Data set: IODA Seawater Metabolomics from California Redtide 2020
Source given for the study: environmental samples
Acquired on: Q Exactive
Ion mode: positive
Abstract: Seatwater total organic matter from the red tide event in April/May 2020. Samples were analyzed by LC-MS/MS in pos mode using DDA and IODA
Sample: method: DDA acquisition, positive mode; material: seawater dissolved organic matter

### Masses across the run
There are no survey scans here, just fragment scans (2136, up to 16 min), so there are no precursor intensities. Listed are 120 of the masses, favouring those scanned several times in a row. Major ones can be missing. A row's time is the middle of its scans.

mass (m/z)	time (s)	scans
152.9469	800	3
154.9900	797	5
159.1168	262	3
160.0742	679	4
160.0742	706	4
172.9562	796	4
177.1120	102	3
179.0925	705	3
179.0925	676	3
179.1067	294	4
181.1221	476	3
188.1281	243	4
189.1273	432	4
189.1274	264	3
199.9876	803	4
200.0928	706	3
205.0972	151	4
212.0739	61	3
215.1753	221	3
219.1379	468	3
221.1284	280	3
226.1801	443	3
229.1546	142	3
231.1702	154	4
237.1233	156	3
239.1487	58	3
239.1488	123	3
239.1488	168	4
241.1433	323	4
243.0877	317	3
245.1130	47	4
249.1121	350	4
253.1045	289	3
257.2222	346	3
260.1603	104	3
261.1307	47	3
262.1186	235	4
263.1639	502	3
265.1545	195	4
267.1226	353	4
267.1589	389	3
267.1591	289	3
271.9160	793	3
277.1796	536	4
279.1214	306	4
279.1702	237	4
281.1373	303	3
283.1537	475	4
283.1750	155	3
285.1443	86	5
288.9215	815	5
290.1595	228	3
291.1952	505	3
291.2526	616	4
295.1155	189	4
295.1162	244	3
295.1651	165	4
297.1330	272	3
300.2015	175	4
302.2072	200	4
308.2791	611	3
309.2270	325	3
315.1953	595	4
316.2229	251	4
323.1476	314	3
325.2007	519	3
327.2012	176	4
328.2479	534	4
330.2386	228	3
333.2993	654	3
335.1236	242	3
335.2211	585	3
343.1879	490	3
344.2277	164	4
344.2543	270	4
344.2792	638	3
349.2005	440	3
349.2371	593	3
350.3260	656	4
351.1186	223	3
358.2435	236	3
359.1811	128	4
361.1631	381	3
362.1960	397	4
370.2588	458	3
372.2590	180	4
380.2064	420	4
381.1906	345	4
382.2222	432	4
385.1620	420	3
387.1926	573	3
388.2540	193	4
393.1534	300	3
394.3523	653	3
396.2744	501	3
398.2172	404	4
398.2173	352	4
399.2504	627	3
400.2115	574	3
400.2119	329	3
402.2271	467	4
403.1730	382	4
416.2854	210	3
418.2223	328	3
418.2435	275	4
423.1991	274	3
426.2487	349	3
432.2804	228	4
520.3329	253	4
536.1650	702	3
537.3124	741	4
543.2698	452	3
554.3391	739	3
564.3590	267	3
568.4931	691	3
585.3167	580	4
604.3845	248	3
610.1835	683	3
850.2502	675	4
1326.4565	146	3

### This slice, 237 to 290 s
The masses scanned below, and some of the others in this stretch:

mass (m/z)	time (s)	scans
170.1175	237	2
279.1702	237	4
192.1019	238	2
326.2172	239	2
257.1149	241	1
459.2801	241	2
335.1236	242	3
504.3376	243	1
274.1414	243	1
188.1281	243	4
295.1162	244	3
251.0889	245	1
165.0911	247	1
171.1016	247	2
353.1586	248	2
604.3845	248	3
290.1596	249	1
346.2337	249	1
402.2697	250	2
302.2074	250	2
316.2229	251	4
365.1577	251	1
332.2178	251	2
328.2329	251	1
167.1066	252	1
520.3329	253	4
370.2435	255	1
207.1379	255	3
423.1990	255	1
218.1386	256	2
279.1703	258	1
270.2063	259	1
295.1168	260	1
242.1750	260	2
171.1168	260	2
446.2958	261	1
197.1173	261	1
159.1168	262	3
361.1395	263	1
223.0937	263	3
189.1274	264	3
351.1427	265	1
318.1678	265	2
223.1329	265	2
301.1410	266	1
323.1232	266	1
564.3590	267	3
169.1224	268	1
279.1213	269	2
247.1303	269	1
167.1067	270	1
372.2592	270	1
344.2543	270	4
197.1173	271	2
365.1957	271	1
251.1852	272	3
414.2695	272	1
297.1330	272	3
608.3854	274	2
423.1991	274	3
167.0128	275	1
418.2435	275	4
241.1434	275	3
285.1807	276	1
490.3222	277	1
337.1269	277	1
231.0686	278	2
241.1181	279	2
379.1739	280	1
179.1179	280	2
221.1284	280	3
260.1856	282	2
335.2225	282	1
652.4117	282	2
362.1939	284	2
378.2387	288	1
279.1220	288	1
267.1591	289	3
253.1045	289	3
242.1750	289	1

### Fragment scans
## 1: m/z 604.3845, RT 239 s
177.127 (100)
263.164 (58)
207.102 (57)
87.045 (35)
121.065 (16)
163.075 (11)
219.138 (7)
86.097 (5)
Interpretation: [M+NH4]+ of C34H50O8, probably Cc1cc(CCC(=O)OCCOCCOCCOC(=O)CCc2cc(C)c(O)c(C(C)(C)C)c2)cc(C(C)(C)C)c1O. Estimated probability 0.85. Likely class: Benzene and substituted derivatives.
Structure candidates for C34H50O8 [M+NH4]+, most likely first:
0.85 Cc1cc(CCC(=O)OCCOCCOCCOC(=O)CCc2cc(C)c(O)c(C(C)(C)C)c2)cc(C(C)(C)C)c1O
0.15 other
Peaks:
263.164 C16H23O3+ (piece *CCOC(=O)CCc1cc(C)c(O)c(C(C)(C)C)c1)
219.138 C14H19O2+ (piece *C(=O)CCc1cc(C)c(O)c(C(C)(C)C)c1)
207.102 C12H15O3+
177.127 C12H17O+ (piece *Cc1cc(C)c(O)c(C(C)(C)C)c1)
163.075 C10H11O2+
121.065 C8H9O+
87.045 C4H7O2+

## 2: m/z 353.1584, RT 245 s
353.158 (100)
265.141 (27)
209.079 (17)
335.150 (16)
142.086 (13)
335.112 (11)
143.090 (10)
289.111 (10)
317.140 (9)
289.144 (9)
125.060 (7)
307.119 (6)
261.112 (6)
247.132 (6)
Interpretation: Best ion formula, uncertain: C18H25O7+. This scan alone may not settle the call. Estimated probability 0.71.
Peaks:
353.158 C18H25O7+ precursor
335.150 C18H23O6+ (loss of H2O)
289.144 C17H21O4+ (loss of CH2O2 + H2O)
261.112 C15H17O4+ (loss of C3H8O3)
125.060 C7H9O2+

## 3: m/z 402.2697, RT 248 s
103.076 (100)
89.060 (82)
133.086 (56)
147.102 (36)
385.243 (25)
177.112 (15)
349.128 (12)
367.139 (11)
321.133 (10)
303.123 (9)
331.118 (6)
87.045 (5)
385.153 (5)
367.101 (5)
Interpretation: [M+NH4]+ of C17H36O9; a weak lead is COCCOCCOCCOCCOCCOCCOCCOCCO or something close to it. Estimated probability 0.52.
Structure candidates for C17H36O9 [M+NH4]+, most likely first:
0.35 COCCOCCOCCOCCOCCOCCOCCOCCO
0.65 other
Peaks:
385.243 C17H37O9+ (loss of NH3)
177.112 C8H17O4+
147.102 C7H15O3+
103.076 C5H11O2+
89.060 C4H9O2+
87.045 C4H7O2+

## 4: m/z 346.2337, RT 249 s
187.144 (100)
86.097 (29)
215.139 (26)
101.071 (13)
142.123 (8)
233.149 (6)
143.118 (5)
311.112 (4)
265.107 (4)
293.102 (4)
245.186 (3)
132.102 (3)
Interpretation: [M+H]+ of C16H31N3O5; a weak lead is Thr-Ile-Leu, CCC(C)C(NC(=O)C(N)C(C)O)C(=O)NC(CC(C)C)C(=O)O or something close to it. Estimated probability 0.51. Likely class: Polypeptides.
Structure candidates for C16H31N3O5 [M+H]+, most likely first:
0.08 Thr-Ile-Leu, CCC(C)C(NC(=O)C(N)C(C)O)C(=O)NC(CC(C)C)C(=O)O
0.05 Thr-Ile-Ile, CCC(C)C(NC(=O)C(NC(=O)C(N)C(C)O)C(C)CC)C(=O)O
0.05 Thr-Leu-Leu, CC(C)CC(NC(=O)C(CC(C)C)NC(=O)C(N)C(C)O)C(=O)O
0.04 Thr-Leu-Ile, CCC(C)C(NC(=O)C(CC(C)C)NC(=O)C(N)C(C)O)C(=O)O
0.78 other
Peaks:
233.149 C10H21N2O4+
215.139 C10H19N2O3+
187.144 C9H19N2O2+
143.118 C7H15N2O+
142.123 C8H16NO+
101.071 C4H9N2O+
86.097 C5H12N+

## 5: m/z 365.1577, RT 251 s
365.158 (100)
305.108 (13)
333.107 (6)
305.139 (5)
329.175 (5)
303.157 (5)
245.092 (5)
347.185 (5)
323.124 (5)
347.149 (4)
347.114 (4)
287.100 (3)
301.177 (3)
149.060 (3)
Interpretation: No formula scored well. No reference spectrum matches.

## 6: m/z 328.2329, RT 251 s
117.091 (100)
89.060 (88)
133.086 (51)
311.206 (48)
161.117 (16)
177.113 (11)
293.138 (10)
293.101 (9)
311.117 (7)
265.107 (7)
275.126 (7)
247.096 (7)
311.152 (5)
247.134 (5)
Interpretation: [M+NH4]+ of C14H30O7, probably CCOCCOCCOCCOCCOCCOCCO. Estimated probability 0.71. Likely class: Organooxygen compounds.
Structure candidates for C14H30O7 [M+NH4]+, most likely first:
0.71 CCOCCOCCOCCOCCOCCOCCO
0.29 other
Peaks:
311.206 C14H31O7+ (loss of NH3)
177.113 C8H17O4+
161.117 C8H17O3+ (piece *CCOCCOCCOCC)
117.091 C6H13O2+ (piece *CCOCCOCC)
89.060 C4H9O2+

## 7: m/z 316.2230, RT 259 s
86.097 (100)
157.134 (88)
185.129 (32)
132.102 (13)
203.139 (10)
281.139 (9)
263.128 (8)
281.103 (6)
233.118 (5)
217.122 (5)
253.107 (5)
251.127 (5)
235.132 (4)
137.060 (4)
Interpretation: Likely formula C15H29N3O4 ([M+H]+, ion C15H30N3O4+). Estimated probability 0.95.
Structure candidates for C15H29N3O4 [M+H]+, most likely first:
0.13 Leu-Ala-Leu, CC(C)CC(N)C(=O)NC(C)C(=O)NC(CC(C)C)C(=O)O
0.87 other
Peaks:
203.139 C9H19N2O3+
185.129 C9H17N2O2+
157.134 C8H17N2O+
137.060 C8H9O2+
132.102 C6H14NO2+
86.097 C5H12N+

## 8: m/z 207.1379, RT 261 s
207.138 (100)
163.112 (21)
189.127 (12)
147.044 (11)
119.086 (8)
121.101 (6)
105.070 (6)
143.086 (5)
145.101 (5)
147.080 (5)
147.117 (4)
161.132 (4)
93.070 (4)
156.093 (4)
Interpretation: Composition C13H19O2+; not identified further. Estimated probability 1.00.
Peaks:
207.138 C13H19O2+ precursor
189.127 C13H17O+ (loss of H2O)
163.112 C11H15O+ (loss of C2H4O)
161.132 C12H17+ (loss of CH2O2)
156.093 C12H12+•
147.117 C11H15+ (loss of C2H4O2)
147.080 C10H11O+ (loss of C3H8O)
143.086 C11H11+
119.086 C9H11+ (loss of C4H8O2)
105.070 C8H9+
93.070 C7H9+

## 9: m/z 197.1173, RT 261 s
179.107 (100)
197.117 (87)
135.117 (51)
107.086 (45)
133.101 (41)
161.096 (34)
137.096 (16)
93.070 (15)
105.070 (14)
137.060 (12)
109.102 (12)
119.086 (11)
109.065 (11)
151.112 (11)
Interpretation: [M+H]+, C11H16O3, CC1(C)CC(O)CC2(C)OC(=O)C=C12, Loliolide [level 2].
Peaks:
197.117 C11H17O3+ precursor
179.107 C11H15O2+ (loss of H2O)
161.096 C11H13O+ (loss of 2 H2O)
151.112 C10H15O+ (loss of CH2O2)
137.096 C9H13O+ (loss of C2H4O2)
137.060 C8H9O2+ (loss of C3H8O)
135.117 C10H15+ (loss of CH2O3)
119.086 C9H11+ (loss of C2H6O3)
109.102 C8H13+ (loss of C3H4O3)
109.065 C7H9O+ (loss of C4H8O2)
107.086 C8H11+ (loss of C3H6O3)
105.070 C8H9+ (loss of C3H8O3)
93.070 C7H9+

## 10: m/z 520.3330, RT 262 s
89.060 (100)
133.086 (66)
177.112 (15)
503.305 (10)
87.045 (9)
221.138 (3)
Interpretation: [M+NH4]+ of undecaethylene glycol (C22H46O12); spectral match. OCCOCCOCCOCCOCCOCCOCCOCCOCCOCCOCCO.
Peaks:
221.138 C10H21O5+ (piece *CCOCCOCCOCCOCCO)
177.112 C8H17O4+ (piece *CCOCCOCCOCCO)
89.060 C4H9O2+ (piece *CCOCCO)
87.045 C4H7O2+

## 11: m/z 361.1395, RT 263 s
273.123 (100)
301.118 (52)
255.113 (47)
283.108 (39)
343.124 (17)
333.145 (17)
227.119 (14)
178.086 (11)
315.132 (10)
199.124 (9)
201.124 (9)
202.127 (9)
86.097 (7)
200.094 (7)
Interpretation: Neutral losses: CO to 333.145, C2H4O2 to 301.118. Ranked ion formulas (unconfirmed): C18H21N2O6+, score 0.90. The first would be C18H20N2O6 as [M+H]+. Under C18H21N2O6+: fragments: 333.145 C17H21N2O5+, 301.118 C16H17N2O4+, 283.108 C16H15N2O3+, 273.123 C15H17N2O3+, 255.113 C15H15N2O2+, 227.119 C14H15N2O+, 199.124 C13H15N2+, 178.086 C10H12NO2+, 86.097 C5H12N+. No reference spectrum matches.

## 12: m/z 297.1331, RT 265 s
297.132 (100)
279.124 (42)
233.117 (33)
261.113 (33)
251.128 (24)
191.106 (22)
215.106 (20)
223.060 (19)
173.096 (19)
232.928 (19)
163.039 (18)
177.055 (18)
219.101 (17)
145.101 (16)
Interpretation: Likely formula C15H20O6 ([M+H]+, ion C15H21O6+). Estimated probability 0.84.
Peaks:
297.132 C15H21O6+ precursor
279.124 C15H19O5+ (loss of H2O)
261.113 C15H17O4+ (loss of 2 H2O)
251.128 C14H19O4+ (loss of CH2O2)
233.117 C14H17O3+ (loss of CH2O2 + H2O)
223.060 C11H11O5+ (loss of C4H10O)
219.101 C13H15O3+ (loss of C2H6O3)
191.106 C12H15O2+
177.055 C10H9O3+
173.096 C12H13O+
163.039 C9H7O3+

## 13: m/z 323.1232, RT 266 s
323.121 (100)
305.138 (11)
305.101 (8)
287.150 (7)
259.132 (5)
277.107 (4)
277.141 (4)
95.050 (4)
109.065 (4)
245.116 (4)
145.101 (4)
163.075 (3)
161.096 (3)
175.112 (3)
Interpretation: Fragments with one fitting formula: 109.065 C7H9O+, 95.050 C6H7O+. No formula scored well. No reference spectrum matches.

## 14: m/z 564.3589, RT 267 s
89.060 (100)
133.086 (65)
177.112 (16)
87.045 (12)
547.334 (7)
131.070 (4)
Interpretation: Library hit: dodecaethylene glycol; C24H50O13; [M+NH4]+; OCCOCCOCCOCCOCCOCCOCCOCCOCCOCCOCCOCCO. Belongs to Organooxygen compounds.
Peaks:
547.334 C24H51O13+ (loss of NH3)
177.112 C8H17O4+ (piece *CCOCCOCCOCCO)
131.070 C6H11O3+
89.060 C4H9O2+ (piece *CCOCCO)
87.045 C4H7O2+

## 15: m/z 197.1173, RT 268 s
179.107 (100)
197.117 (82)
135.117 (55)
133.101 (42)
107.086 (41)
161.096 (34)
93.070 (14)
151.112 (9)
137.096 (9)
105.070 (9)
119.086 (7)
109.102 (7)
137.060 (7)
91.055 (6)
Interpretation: Level 2: Loliolide | C11H16O3 | [M+H]+ | C12=CC(=O)OC1(C)CC(O)CC2(C)C. Class: Benzofurans.
Peaks:
197.117 C11H17O3+ precursor
179.107 C11H15O2+ (loss of H2O)
161.096 C11H13O+ (loss of 2 H2O)
151.112 C10H15O+ (loss of CH2O2)
137.096 C9H13O+ (loss of C2H4O2)
137.060 C8H9O2+ (loss of C3H8O)
135.117 C10H15+ (loss of CH2O3)
119.086 C9H11+ (loss of C2H6O3)
109.102 C8H13+ (loss of C3H4O3)
107.086 C8H11+ (loss of C3H6O3)
105.070 C8H9+ (loss of C3H8O3)
93.070 C7H9+
91.055 C7H7+

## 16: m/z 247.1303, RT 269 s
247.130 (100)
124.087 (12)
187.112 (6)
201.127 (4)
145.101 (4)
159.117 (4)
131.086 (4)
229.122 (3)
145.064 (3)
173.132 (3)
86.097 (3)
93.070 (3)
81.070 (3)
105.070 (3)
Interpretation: Fragments with one fitting formula: 124.087 C6H10N3+, 105.070 C8H9+, 93.070 C7H9+, 86.097 C5H12N+, 81.070 C6H9+. Often a marker: 86.097 (leucine or isoleucine immonium); isomers are possible. No formula scored well. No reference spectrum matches.

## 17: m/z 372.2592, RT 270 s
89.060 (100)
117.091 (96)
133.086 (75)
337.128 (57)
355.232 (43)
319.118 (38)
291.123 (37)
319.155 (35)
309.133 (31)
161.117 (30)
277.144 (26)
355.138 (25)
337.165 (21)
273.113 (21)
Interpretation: Likely formula C16H34O8 ([M+NH4]+, ion C16H38NO8+).

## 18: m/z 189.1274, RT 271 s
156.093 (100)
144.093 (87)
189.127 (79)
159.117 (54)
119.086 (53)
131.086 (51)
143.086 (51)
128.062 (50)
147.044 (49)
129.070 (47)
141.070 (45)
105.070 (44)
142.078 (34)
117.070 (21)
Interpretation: Composition C13H17O+; not identified further. Estimated probability 1.00.
Peaks:
189.127 C13H17O+ precursor
159.117 C12H15+ (loss of CH2O)
156.093 C12H12+•
144.093 C11H12+•
143.086 C11H11+ (loss of C2H6O)
142.078 C11H10+•
141.070 C11H9+
131.086 C10H11+ (loss of C3H6O)
129.070 C10H9+ (loss of C3H8O)
128.062 C10H8+•
119.086 C9H11+ (loss of C4H6O)
117.070 C9H9+ (loss of C4H8O)
105.070 C8H9+ (loss of C5H8O)

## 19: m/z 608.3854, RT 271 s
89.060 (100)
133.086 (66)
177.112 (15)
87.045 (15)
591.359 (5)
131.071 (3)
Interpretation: Formula C26H54O14, ion [M+NH4]+. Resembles HO-PEG13-OH (O(CCOCCOCCOCCO)CCOCCOCCOCCOCCOCCOCCOCCOCCO) but not peak for peak; possibly an isomer.
Peaks:
177.112 C8H17O4+
89.060 C4H9O2+
87.045 C4H7O2+

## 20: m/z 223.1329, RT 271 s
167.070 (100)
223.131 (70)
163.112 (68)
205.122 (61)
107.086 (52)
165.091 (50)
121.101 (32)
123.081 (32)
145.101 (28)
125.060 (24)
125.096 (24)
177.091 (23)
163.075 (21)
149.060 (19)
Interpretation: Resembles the [M+H-H2O]+ spectrum of 9-Epiblumenol B (CC1=CC(=O)CC(C)(C)C1(O)CCC(C)O, m/z 209.1536); the precursor differs by +O -H2. That gives C13H19O3+. The scaffold is a hypothesis.
Peaks:
223.131 C13H19O3+ precursor
205.122 C13H17O2+ (loss of H2O)
167.070 C9H11O3+ (loss of C4H8)
165.091 C10H13O2+ (loss of C3H6O)
163.112 C11H15O+ (loss of C2H4O2)
163.075 C10H11O2+ (loss of C3H8O)
149.060 C9H9O2+ (loss of C4H10O)
125.096 C8H13O+ (loss of C5H6O2)
125.060 C7H9O2+ (loss of C6H10O)
107.086 C8H11+

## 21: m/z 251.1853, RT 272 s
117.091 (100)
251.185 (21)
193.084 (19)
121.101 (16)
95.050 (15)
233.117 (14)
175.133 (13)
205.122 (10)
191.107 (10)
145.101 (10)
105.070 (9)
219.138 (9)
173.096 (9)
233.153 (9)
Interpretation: Likely formula C12H26O5 ([M+H]+, ion C12H27O5+). Estimated probability 0.95. Likely class: Organooxygen compounds.
Structure candidates for C12H26O5 [M+H]+, most likely first:
0.16 Tetrapropylene glycol, CC(O)COC(C)COC(C)COC(C)CO
0.07 3-[3-[3-(3-hydroxypropoxy)propoxy]propoxy]propan-1-ol, OCCCOCCCOCCCOCCCO
0.06 CC(O)COC(C)COCC(C)OCC(C)O
0.04 CC(O)COCC(C)OC(C)COCC(C)O
0.67 other
Peaks:
251.185 C12H27O5+ precursor
175.133 C9H19O3+ (loss of C3H8O2)
117.091 C6H13O2+
105.070 C8H9+
95.050 C6H7O+

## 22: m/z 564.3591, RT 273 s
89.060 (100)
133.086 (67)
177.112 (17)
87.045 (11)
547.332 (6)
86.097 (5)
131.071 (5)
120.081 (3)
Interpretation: Composition C24H54NO13+; not identified further. Estimated probability 1.00. Likely class: Organooxygen compounds.
Peaks:
547.332 C24H51O13+ (loss of NH3)
177.112 C8H17O4+
131.071 C6H11O3+
89.060 C4H9O2+
87.045 C4H7O2+

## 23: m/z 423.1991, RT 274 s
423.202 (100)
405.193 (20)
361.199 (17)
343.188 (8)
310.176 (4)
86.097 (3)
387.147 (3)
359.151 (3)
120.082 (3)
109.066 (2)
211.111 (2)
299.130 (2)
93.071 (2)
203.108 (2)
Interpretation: Fragments with one fitting formula: 109.066 C7H9O+. No formula scored well. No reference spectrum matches.

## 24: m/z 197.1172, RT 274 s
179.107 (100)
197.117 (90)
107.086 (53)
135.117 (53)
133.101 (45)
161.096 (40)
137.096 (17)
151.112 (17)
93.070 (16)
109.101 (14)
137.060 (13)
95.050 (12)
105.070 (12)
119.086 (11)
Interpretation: Level 2: Loliolide | C11H16O3 | [M+H]+ | CC1(C)CC(O)CC2(C)OC(=O)C=C12.
Peaks:
197.117 C11H17O3+ precursor
179.107 C11H15O2+ (loss of H2O)
161.096 C11H13O+ (loss of 2 H2O)
151.112 C10H15O+ (loss of CH2O2)
137.096 C9H13O+ (loss of C2H4O2)
137.060 C8H9O2+ (loss of C3H8O)
135.117 C10H15+ (loss of CH2O3)
119.086 C9H11+ (loss of C2H6O3)
109.101 C8H13+ (loss of C3H4O3)
107.086 C8H11+ (loss of C3H6O3)
105.070 C8H9+ (loss of C3H8O3)
95.050 C6H7O+
93.070 C7H9+

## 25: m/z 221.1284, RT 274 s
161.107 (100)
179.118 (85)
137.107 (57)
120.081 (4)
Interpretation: Likely formula C12H16N2O2 ([M+H]+, ion C12H17N2O2+). Estimated probability 1.00. Likely class: Benzene and substituted derivatives.
Peaks:
179.118 C10H15N2O+ (loss of C2H2O)
161.107 C10H13N2+ (loss of C2H4O2)
137.107 C8H13N2+ (loss of C4H4O2)
120.081 C8H10N+

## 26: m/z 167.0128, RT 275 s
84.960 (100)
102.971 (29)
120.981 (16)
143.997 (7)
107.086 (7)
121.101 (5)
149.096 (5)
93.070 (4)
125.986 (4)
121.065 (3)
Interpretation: Likely inorganic or metal-containing ion. Estimated probability 0.80.

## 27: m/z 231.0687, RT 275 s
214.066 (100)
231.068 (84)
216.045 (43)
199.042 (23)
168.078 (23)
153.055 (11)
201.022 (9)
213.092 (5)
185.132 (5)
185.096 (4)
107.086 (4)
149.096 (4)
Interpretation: Level 3: related to the [M+H]+ ion of Tolmesoxide, COc1cc(C)c([S+](C)[O-])cc1OC, with +O (+15.9949 Da). That gives C10H14O4S ([M+H]+). Suggests an extra oxygen (hydroxylated or oxidized form). The scaffold is a hypothesis.
Peaks:
231.068 C10H15O4S+ precursor
216.045 C9H12O4S+•
214.066 C10H14O3S+•
201.022 C8H9O4S+ (loss of C2H6)
199.042 C9H11O3S+ (loss of CH4O)
168.078 C9H12O3+•
153.055 C8H9O3+ (loss of C2H6OS)

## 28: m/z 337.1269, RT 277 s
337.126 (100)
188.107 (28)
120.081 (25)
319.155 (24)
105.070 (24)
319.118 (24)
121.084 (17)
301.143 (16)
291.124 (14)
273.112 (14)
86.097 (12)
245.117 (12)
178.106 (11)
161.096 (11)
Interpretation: Neutral losses: H2O to 319.118, CH2O2 + H2O to 273.112, C6H8O6 to 161.096. Fragments with one fitting formula: 120.081 C8H10N+, 105.070 C8H9+, 86.097 C5H12N+. Often a marker: 120.081 (phenylalanine immonium), 86.097 (leucine or isoleucine immonium); isomers are possible. No formula scored well. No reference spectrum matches.

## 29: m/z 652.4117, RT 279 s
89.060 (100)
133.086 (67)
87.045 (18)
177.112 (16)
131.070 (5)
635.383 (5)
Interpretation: Tentative: HO-PEG14-OH (C28H58O15, [M+NH4]+), O(CCOCCOCCOCCOCCOCCOCCO)CCOCCOCCOCCOCCOCCOCCO, or a close isomer.
Peaks:
177.112 C8H17O4+
131.070 C6H11O3+
89.060 C4H9O2+
87.045 C4H7O2+

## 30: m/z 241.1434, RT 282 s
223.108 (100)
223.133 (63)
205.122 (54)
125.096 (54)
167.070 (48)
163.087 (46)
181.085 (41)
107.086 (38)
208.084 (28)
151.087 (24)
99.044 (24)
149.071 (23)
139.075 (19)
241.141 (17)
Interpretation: Likely formula C13H20O4 ([M+H]+, ion C13H21O4+). Estimated probability 0.78.
Peaks:
241.141 C13H21O4+ precursor
223.133 C13H19O3+ (loss of H2O)
205.122 C13H17O2+ (loss of 2 H2O)
167.070 C9H11O3+ (loss of C4H10O)
139.075 C8H11O2+
125.096 C8H13O+
107.086 C8H11+
99.044 C5H7O2+

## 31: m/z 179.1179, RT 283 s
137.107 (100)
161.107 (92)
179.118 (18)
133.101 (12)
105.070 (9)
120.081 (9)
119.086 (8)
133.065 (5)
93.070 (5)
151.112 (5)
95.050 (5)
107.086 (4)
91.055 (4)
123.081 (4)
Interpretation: Composition C10H15N2O+; not identified further. Estimated probability 1.00. Likely class: Benzene and substituted derivatives.
Peaks:
179.118 C10H15N2O+ precursor
161.107 C10H13N2+ (loss of H2O)
137.107 C8H13N2+ (loss of C2H2O)
133.065 C9H9O+ (loss of CH6N2)
120.081 C8H10N+ (loss of C2H5NO)
119.086 C9H11+ (loss of CH4N2O)
107.086 C8H11+ (loss of C2H4N2O)
105.070 C8H9+ (loss of C2H6N2O)
95.050 C6H7O+ (loss of C4H8N2)
93.070 C7H9+ (loss of C3H6N2O)
91.055 C7H7+ (loss of C3H8N2O)

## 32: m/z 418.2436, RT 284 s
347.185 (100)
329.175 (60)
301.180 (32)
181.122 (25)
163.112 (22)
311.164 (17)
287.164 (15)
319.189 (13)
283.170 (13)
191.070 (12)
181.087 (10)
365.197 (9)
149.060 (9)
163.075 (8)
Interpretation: Best ion formula, uncertain: C20H36NO8+. Estimated probability 0.62.
Peaks:
365.197 C20H29O6+ (loss of 2 H2O + NH3)
347.185 C20H27O5+
329.175 C20H25O4+
301.180 C19H25O3+
287.164 C18H23O3+
283.170 C19H23O2+
191.070 C11H11O3+
181.122 C11H17O2+
181.087 C10H13O3+
163.112 C11H15O+
163.075 C10H11O2+
149.060 C9H9O2+

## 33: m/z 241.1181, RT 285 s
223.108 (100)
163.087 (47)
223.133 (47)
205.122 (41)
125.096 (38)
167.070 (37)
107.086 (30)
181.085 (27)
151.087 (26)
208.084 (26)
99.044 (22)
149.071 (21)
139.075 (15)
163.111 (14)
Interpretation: Likely formula C11H16N2O4 ([M+H]+, ion C11H17N2O4+). Estimated probability 0.96.
Peaks:
223.108 C11H15N2O3+ (loss of H2O)
208.084 C10H12N2O3+•
167.070 C9H11O3+ (loss of C2H6N2O)
163.087 C9H11N2O+ (loss of C2H6O3)
151.087 C8H11N2O+ (loss of C3H6O3)
149.071 C8H9N2O+ (loss of C3H8O3)
139.075 C8H11O2+
125.096 C8H13O+
107.086 C8H11+
99.044 C5H7O2+

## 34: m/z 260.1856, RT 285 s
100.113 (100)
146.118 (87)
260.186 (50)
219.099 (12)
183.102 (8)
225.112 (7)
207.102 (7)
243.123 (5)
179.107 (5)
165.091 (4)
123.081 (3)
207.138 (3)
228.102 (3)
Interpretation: Best ion formula, uncertain: C13H26NO4+. Estimated probability 0.82.
Peaks:
260.186 C13H26NO4+ precursor
183.102 C10H15O3+
179.107 C11H15O2+
146.118 C7H16NO2+
100.113 C6H14N+

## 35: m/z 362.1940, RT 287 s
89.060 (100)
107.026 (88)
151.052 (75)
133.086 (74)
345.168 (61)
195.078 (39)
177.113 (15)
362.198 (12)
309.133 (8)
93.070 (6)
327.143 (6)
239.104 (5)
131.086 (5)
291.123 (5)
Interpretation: [M+NH4]+ of C14H29ClO7; best candidate, uncertain: OCCOCCOCCOCCOCCOCCOCCCl. Estimated probability 0.61.
Structure candidates for C14H29ClO7 [M+NH4]+, most likely first:
0.61 OCCOCCOCCOCCOCCOCCOCCCl
0.39 other
Peaks:
362.198 C14H33ClNO7+ precursor
345.168 C14H30ClO7+ (loss of NH3)
195.078 C8H16ClO3+
177.113 C8H17O4+
151.052 C6H12ClO2+
131.086 C10H11+
107.026 C4H8ClO+
93.070 C7H9+
89.060 C4H9O2+

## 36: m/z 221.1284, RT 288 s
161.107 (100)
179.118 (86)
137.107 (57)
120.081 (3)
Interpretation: Likely formula C12H16N2O2 ([M+H]+, ion C12H17N2O2+). Estimated probability 0.99. Likely class: Benzene and substituted derivatives.
Peaks:
179.118 C10H15N2O+ (loss of C2H2O)
161.107 C10H13N2+ (loss of C2H4O2)
137.107 C8H13N2+ (loss of C4H4O2)

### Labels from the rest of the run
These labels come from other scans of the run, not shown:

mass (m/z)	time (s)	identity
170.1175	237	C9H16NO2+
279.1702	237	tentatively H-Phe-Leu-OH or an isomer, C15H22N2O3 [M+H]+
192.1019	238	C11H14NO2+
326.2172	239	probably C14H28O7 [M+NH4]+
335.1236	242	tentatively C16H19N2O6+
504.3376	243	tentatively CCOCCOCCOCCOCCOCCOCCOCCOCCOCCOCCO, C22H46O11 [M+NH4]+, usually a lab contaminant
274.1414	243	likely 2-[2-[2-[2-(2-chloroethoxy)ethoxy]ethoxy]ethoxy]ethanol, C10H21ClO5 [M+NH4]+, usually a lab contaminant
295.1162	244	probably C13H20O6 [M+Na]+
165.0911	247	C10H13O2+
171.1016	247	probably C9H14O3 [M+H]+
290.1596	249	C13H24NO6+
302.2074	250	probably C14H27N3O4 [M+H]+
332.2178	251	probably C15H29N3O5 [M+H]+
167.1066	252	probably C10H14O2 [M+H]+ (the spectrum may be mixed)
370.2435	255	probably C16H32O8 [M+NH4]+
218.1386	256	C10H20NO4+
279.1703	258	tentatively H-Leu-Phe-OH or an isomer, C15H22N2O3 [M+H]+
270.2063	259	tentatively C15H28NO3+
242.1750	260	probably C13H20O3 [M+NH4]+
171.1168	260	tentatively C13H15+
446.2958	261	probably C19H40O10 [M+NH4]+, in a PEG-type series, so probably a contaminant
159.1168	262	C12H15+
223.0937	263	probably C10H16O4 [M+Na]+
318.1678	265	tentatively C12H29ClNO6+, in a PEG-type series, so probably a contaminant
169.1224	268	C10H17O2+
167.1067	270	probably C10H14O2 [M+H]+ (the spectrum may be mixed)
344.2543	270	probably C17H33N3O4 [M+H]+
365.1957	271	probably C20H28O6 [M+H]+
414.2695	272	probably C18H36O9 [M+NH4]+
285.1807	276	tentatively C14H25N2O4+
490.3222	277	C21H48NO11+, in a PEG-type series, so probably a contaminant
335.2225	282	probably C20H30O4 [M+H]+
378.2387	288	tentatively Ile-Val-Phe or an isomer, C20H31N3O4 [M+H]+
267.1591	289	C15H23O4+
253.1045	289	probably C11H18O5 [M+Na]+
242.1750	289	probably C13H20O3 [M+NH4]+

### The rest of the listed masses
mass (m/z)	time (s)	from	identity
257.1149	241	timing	probably [M+H]+ of the molecule that gives 274.1414 (C10H21ClO5), usually a lab contaminant
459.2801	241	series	likely a PEG-type polymer or detergent, in a series 44.026 Da apart in neutral mass
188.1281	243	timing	probably [M+NH4]+ of the molecule that gives 171.1016 (C9H14O3)
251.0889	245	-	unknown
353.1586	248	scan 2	tentatively C18H25O7+
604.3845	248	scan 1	likely Cc1cc(CCC(=O)OCCOCCOCCOC(=O)CCc2cc(C)c(O)c(C(C)(C)C)c2)cc(C(C)(C)C)c1O, C34H50O8 [M+NH4]+, usually a lab contaminant
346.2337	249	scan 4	tentatively Thr-Ile-Leu or an isomer, C16H31N3O5 [M+H]+
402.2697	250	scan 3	tentatively COCCOCCOCCOCCOCCOCCOCCOCCO or an isomer, C17H36O9 [M+NH4]+, usually a lab contaminant
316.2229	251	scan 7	probably C15H29N3O4 [M+H]+
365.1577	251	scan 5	unknown
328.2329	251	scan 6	likely CCOCCOCCOCCOCCOCCOCCO, C14H30O7 [M+NH4]+, usually a lab contaminant
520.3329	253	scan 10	putatively undecaethylene glycol, C22H46O12 [M+NH4]+, usually a lab contaminant
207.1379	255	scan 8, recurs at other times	C13H19O2+ (perhaps background, or a peak's tail)
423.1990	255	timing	probably [M+K]+ of the molecule that gives 402.2697 (tentatively COCCOCCOCCOCCOCCOCCOCCOCCO or an isomer), usually a lab contaminant
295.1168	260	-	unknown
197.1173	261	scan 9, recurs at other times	putatively Loliolide, C11H16O3 [M+H]+ (perhaps background, or a peak's tail)
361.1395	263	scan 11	unknown
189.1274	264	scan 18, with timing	probably [M+H-2H2O]+ of the molecule that gives 242.1750 (C13H20O3)
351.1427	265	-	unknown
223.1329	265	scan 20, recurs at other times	C13H19O3+ (perhaps background, or a peak's tail)
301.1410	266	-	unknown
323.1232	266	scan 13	unknown
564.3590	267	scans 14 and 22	putatively dodecaethylene glycol, C24H50O13 [M+NH4]+, usually a lab contaminant
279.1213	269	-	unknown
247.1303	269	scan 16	unknown
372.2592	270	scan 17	probably C16H34O8 [M+NH4]+
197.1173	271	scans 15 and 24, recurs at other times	putatively Loliolide, C11H16O3 [M+H]+ (perhaps background, or a peak's tail)
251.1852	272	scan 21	probably C12H26O5 [M+H]+
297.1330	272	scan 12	probably C15H20O6 [M+H]+
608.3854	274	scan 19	tentatively HO-PEG13-OH or an isomer, C26H54O14 [M+NH4]+, usually a lab contaminant
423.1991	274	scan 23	unknown
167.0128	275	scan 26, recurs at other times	probably an inorganic or metal-containing ion (perhaps background, or a peak's tail)
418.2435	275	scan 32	tentatively C20H36NO8+
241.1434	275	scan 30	probably C13H20O4 [M+H]+
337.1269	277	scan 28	unknown
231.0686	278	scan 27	probably C10H14O4S [M+H]+
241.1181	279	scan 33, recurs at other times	probably C11H16N2O4 [M+H]+ (perhaps background, or a peak's tail)
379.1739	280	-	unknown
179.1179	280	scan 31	C10H15N2O+
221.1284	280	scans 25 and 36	probably C12H16N2O2 [M+H]+
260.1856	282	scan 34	tentatively C13H26NO4+
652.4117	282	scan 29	tentatively HO-PEG14-OH or an isomer, C28H58O15 [M+NH4]+, usually a lab contaminant
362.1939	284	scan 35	tentatively OCCOCCOCCOCCOCCOCCOCCCl, C14H29ClO7 [M+NH4]+, usually a lab contaminant
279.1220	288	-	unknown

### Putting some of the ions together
- At 243 s, 2 masses probably come from one molecule, likely 2-[2-[2-[2-(2-chloroethoxy)ethoxy]ethoxy]ethoxy]ethanol (C10H21ClO5), usually a lab contaminant: 274.1414 [M+NH4]+ and 257.1149 [M+H]+.
- At 247 s, 2 masses probably come from one molecule, C9H14O3: 171.1016 [M+H]+ and 188.1281 [M+NH4]+.
- At 250 s, 2 masses probably come from one molecule, tentatively COCCOCCOCCOCCOCCOCCOCCOCCO or an isomer (C17H36O9), usually a lab contaminant: 402.2697 [M+NH4]+ and 423.1990 [M+K]+.
- At 260 s, 2 masses probably come from one molecule, C13H20O3: 242.1750 [M+NH4]+ and 189.1274 [M+H-2H2O]+.